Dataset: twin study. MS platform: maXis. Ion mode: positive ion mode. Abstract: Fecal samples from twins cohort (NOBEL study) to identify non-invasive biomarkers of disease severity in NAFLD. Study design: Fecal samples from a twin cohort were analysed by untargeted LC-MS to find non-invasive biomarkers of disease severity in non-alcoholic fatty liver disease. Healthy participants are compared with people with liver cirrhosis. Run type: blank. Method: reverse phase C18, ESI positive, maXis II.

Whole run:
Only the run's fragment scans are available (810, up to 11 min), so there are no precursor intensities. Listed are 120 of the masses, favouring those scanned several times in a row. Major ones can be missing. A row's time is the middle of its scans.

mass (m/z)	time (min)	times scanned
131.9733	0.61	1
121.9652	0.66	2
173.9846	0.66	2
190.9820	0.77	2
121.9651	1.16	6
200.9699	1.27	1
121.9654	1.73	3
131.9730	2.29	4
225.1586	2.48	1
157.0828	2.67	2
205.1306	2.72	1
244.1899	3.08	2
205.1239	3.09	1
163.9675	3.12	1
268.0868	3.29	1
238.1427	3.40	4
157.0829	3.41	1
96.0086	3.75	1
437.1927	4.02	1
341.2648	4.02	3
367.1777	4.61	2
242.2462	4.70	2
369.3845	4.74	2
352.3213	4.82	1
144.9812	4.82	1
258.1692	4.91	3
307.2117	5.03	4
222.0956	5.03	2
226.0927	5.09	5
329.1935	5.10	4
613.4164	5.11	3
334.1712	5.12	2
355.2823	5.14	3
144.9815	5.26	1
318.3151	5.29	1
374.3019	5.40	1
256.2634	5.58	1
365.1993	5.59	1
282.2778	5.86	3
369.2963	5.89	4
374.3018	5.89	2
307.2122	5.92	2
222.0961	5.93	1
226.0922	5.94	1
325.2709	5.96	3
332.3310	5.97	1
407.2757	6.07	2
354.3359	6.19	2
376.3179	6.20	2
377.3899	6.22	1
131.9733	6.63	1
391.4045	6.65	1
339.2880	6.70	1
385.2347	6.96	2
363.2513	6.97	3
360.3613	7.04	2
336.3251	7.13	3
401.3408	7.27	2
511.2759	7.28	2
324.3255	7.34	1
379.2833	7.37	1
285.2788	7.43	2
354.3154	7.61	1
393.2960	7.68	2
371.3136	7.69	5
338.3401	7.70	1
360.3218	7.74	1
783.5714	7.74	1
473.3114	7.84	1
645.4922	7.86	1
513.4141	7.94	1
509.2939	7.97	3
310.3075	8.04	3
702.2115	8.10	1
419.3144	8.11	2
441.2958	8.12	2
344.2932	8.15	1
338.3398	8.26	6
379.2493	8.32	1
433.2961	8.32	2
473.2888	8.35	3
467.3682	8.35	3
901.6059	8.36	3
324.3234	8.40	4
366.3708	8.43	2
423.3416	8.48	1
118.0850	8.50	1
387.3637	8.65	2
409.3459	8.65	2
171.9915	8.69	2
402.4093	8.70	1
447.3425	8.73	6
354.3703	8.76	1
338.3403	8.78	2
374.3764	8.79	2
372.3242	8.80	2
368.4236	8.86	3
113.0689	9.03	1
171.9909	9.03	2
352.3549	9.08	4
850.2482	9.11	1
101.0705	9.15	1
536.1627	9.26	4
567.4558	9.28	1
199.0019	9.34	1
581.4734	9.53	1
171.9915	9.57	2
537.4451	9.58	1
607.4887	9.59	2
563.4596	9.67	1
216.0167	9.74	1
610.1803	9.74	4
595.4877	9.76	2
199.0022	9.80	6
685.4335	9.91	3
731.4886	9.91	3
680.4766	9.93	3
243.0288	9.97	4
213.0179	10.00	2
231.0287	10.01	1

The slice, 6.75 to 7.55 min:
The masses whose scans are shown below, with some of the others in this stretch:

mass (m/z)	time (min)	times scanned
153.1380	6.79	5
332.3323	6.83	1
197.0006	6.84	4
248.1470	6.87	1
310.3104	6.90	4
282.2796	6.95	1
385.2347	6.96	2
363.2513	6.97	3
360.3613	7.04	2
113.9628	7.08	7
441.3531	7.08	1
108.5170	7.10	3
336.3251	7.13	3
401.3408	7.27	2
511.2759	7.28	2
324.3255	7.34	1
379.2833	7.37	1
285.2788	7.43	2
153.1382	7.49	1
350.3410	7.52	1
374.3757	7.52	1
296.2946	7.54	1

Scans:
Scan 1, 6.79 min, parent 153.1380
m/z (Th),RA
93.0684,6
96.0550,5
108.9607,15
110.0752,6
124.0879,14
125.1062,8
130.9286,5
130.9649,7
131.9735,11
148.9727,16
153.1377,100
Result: Tentative composition C9H17N2+.

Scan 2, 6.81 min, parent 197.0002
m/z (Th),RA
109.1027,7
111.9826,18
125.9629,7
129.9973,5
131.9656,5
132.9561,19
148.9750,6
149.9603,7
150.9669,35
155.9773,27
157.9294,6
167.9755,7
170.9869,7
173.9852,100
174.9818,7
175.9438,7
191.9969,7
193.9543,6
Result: Likely inorganic or metal-containing ion. Confidence 0.80.

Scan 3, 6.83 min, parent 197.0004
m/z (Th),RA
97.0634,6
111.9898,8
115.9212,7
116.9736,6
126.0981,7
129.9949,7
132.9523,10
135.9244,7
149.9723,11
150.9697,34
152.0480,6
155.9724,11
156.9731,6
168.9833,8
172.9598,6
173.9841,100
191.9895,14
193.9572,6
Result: Likely inorganic or metal-containing ion. This scan alone may not settle the call. Confidence 0.78.

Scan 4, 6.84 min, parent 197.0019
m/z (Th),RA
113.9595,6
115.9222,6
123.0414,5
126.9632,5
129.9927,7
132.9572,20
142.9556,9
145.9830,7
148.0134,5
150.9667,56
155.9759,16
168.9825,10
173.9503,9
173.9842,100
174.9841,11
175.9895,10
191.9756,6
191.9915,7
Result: Likely inorganic or metal-containing ion. Confidence 0.80.

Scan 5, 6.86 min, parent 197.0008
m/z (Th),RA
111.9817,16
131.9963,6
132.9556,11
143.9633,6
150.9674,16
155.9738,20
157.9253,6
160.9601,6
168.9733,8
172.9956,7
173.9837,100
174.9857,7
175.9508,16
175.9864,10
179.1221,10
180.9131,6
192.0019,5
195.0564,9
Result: Likely inorganic or metal-containing ion. This scan alone may not settle the call. Confidence 0.78.

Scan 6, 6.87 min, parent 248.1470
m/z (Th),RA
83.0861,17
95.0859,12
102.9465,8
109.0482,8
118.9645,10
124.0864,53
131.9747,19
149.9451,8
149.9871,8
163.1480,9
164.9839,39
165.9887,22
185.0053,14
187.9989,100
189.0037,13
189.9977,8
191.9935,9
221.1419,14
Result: Not annotated.

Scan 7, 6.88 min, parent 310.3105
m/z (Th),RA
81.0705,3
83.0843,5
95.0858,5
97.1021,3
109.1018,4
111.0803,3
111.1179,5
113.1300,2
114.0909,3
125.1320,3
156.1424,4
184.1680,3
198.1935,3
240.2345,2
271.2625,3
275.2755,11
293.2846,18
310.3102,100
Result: Tentatively the lipid FA 20:1 amide (C20H39NO, [M+H]+). Confidence 0.65.
Peaks:
310.3102 C20H40NO+ precursor
293.2846 C20H37O+
184.1680 C11H22NO+
125.1320 C9H17+
114.0909 C6H12NO+
111.0803 C7H11O+
109.1018 C8H13+
95.0858 C7H11+
83.0843 C6H11+
81.0705 C6H9+

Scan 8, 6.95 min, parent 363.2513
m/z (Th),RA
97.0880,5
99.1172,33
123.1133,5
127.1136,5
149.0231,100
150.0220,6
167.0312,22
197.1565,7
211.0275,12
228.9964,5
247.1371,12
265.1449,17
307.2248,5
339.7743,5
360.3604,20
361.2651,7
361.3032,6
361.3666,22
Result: Ion formula C22H35O4+; adduct and structure open. Confidence 0.97. Likely class: Benzene and substituted derivatives. This scan alone may not settle the call.
Chance of each structure for C22H34O4 [M+H]+:
Diheptyl phthalate, CCCCCCCOC(=O)c1ccccc1C(=O)OCCCCCCC, p=23%
Diisoheptyl phthalate, CC(C)CCCCOC(=O)c1ccccc1C(=O)OCCCCC(C)C, p=11%
bis(5-methylhexan-2-yl) benzene-1,2-dicarboxylate, CC(C)CCC(C)OC(=O)c1ccccc1C(=O)OC(C)CCC(C)C, p=5%
none of these, p=61%
Peaks:
307.2248 C19H31O3+
149.0231 C8H5O3+
99.1172 C7H15+

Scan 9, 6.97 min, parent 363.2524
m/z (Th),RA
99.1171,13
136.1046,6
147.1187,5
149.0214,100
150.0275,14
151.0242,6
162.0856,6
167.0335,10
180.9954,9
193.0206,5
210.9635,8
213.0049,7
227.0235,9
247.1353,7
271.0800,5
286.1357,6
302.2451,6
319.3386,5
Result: Likely formula C22H34O4 ([M+H]+, ion C22H35O4+). Much of the strong signal is not assigned to this ion.

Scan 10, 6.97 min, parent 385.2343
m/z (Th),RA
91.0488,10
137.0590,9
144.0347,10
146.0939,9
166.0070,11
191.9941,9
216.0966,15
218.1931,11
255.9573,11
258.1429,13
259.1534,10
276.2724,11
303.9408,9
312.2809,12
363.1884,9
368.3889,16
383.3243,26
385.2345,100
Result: Appears at about the same time as scan 9, and the two masses fit one molecule, C22H34O4, as [M+H]+ there and [M+Na]+ here. So this ion is probably C22H34NaO4+.

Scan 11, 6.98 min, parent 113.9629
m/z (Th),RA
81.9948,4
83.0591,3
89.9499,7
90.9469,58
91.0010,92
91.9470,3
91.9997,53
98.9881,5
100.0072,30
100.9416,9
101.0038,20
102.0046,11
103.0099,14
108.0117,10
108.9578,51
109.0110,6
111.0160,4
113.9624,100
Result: Likely inorganic or metal-containing ion. This scan alone may not settle the call. Confidence 0.62.

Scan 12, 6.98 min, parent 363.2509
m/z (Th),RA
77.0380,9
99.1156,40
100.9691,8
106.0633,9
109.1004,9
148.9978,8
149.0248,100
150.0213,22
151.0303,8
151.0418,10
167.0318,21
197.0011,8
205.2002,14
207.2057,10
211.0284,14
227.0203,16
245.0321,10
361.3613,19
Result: Ion formula C22H35O4+; adduct and structure open. This scan alone may not settle the call.

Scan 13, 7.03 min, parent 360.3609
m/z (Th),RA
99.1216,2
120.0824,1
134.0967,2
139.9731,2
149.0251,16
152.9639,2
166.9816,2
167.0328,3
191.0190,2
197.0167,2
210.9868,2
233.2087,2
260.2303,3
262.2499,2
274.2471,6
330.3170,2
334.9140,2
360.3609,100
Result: Tentative composition C25H46N+.

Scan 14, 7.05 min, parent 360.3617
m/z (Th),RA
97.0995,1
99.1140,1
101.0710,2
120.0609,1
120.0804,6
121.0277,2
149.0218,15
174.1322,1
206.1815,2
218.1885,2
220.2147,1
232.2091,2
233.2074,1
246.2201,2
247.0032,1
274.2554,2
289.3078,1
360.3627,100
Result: Tentative composition C25H46N+.

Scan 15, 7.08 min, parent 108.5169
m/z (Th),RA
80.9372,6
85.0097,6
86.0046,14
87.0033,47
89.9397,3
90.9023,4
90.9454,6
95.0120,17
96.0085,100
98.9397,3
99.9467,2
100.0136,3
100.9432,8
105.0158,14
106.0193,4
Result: Unassigned.

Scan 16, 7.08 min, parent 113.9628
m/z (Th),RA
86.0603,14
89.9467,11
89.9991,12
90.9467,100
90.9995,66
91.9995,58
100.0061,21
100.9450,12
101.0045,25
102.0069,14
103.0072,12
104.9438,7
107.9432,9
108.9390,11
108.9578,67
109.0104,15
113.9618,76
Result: Likely inorganic or metal-containing ion. This scan alone may not settle the call. Confidence 0.75.

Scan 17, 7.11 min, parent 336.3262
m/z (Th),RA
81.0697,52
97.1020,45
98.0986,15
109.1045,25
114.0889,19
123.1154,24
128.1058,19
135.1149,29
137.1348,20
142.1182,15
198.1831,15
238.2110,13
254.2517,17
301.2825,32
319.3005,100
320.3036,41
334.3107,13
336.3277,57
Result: Not annotated.

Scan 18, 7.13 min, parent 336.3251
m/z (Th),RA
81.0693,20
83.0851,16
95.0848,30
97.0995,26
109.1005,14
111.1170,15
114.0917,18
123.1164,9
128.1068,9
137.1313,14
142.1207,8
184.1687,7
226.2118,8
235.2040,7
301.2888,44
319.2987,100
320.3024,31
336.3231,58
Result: Tentatively the lipid FA 22:2 amide (C22H41NO, [M+H]+). Confidence 0.67.
Peaks:
336.3231 C22H42NO+ precursor
319.2987 C22H39O+
301.2888 C22H37+
235.2040 C16H27O+
184.1687 C11H22NO+
137.1313 C10H17+
128.1068 C7H14NO+
123.1164 C9H15+
114.0917 C6H12NO+
111.1170 C8H15+
109.1005 C8H13+
95.0848 C7H11+
83.0851 C6H11+
81.0693 C6H9+

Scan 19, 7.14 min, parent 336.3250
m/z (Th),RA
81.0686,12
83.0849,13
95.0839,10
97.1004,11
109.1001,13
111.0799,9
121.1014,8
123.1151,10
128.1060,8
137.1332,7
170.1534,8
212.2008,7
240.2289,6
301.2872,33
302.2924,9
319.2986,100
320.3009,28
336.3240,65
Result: Ion formula C22H42NO+; adduct and structure open. Confidence 0.94.
Peaks:
336.3240 C22H42NO+ precursor
319.2986 C22H39O+
301.2872 C22H37+
212.2008 C13H26NO+
170.1534 C10H20NO+
128.1060 C7H14NO+
121.1014 C9H13+
111.0799 C7H11O+
109.1001 C8H13+
97.1004 C7H13+
83.0849 C6H11+
81.0686 C6H9+

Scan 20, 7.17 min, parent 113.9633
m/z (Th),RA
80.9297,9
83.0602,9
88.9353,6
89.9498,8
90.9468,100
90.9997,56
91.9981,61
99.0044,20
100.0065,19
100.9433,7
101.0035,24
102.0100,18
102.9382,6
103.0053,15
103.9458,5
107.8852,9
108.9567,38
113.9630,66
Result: Likely inorganic or metal-containing ion. This scan alone may not settle the call. Confidence 0.76.

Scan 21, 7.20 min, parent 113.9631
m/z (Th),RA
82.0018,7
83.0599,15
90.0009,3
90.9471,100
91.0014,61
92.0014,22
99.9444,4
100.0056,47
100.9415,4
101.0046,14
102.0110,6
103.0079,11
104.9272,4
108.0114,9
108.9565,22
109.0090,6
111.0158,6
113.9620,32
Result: Likely inorganic or metal-containing ion. This scan alone may not settle the call. Confidence 0.66.

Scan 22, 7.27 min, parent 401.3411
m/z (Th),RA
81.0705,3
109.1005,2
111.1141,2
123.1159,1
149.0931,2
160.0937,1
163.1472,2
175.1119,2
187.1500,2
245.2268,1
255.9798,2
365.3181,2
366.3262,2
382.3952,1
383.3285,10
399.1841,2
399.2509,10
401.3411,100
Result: Ion formula C27H45O2+; adduct and structure open.

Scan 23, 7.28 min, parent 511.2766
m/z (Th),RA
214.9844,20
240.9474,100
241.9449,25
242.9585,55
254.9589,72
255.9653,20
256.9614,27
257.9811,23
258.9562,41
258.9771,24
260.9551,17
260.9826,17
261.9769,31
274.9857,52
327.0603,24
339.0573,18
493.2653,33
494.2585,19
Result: Neutral losses: H2O to 493.2653.

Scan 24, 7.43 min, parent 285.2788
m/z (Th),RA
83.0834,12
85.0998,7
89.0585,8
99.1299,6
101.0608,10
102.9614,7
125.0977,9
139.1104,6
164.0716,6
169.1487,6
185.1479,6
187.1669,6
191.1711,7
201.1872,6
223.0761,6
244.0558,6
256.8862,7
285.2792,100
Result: Tentative composition C18H37O2+.

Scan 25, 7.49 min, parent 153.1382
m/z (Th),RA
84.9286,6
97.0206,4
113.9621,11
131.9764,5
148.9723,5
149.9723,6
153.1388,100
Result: Tentative composition C9H17N2+.

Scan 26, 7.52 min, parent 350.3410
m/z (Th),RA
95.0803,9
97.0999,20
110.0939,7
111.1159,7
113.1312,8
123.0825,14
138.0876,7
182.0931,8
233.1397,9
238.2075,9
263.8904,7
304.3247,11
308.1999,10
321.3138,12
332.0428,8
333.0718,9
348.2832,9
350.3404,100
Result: Not annotated.

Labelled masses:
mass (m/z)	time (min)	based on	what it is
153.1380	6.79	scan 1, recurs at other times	tentatively C9H17N2+ (perhaps background, or a peak's tail)
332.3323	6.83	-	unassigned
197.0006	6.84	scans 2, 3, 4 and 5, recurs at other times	probably an inorganic or metal-containing ion (perhaps background, or a peak's tail)
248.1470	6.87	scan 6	unassigned
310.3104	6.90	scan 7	tentatively FA 20:1 amide, C20H39NO [M+H]+
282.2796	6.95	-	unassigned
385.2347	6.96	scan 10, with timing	probably [M+Na]+ of the molecule that gives 363.2513 (C22H34O4)
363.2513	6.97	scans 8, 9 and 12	probably C22H34O4 [M+H]+ (the spectrum may be mixed)
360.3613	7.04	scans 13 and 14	tentatively C25H46N+
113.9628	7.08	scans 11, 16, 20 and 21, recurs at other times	probably an inorganic or metal-containing ion (perhaps background, or a peak's tail)
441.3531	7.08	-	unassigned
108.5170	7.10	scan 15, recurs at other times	unassigned (perhaps background, or a peak's tail)
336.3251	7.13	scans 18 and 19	tentatively FA 22:2 amide, C22H41NO [M+H]+, usually a lab contaminant
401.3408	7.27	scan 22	probably C27H45O2+
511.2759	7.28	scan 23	unassigned
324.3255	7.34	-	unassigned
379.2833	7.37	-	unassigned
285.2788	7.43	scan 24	tentatively C18H37O2+
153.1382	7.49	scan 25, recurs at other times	tentatively C9H17N2+ (perhaps background, or a peak's tail)
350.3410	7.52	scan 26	unassigned
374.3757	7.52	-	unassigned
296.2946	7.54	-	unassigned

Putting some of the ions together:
- At 6.97 min, 2 masses probably come from one molecule, C22H34O4: 363.2513 [M+H]+ and 385.2347 [M+Na]+.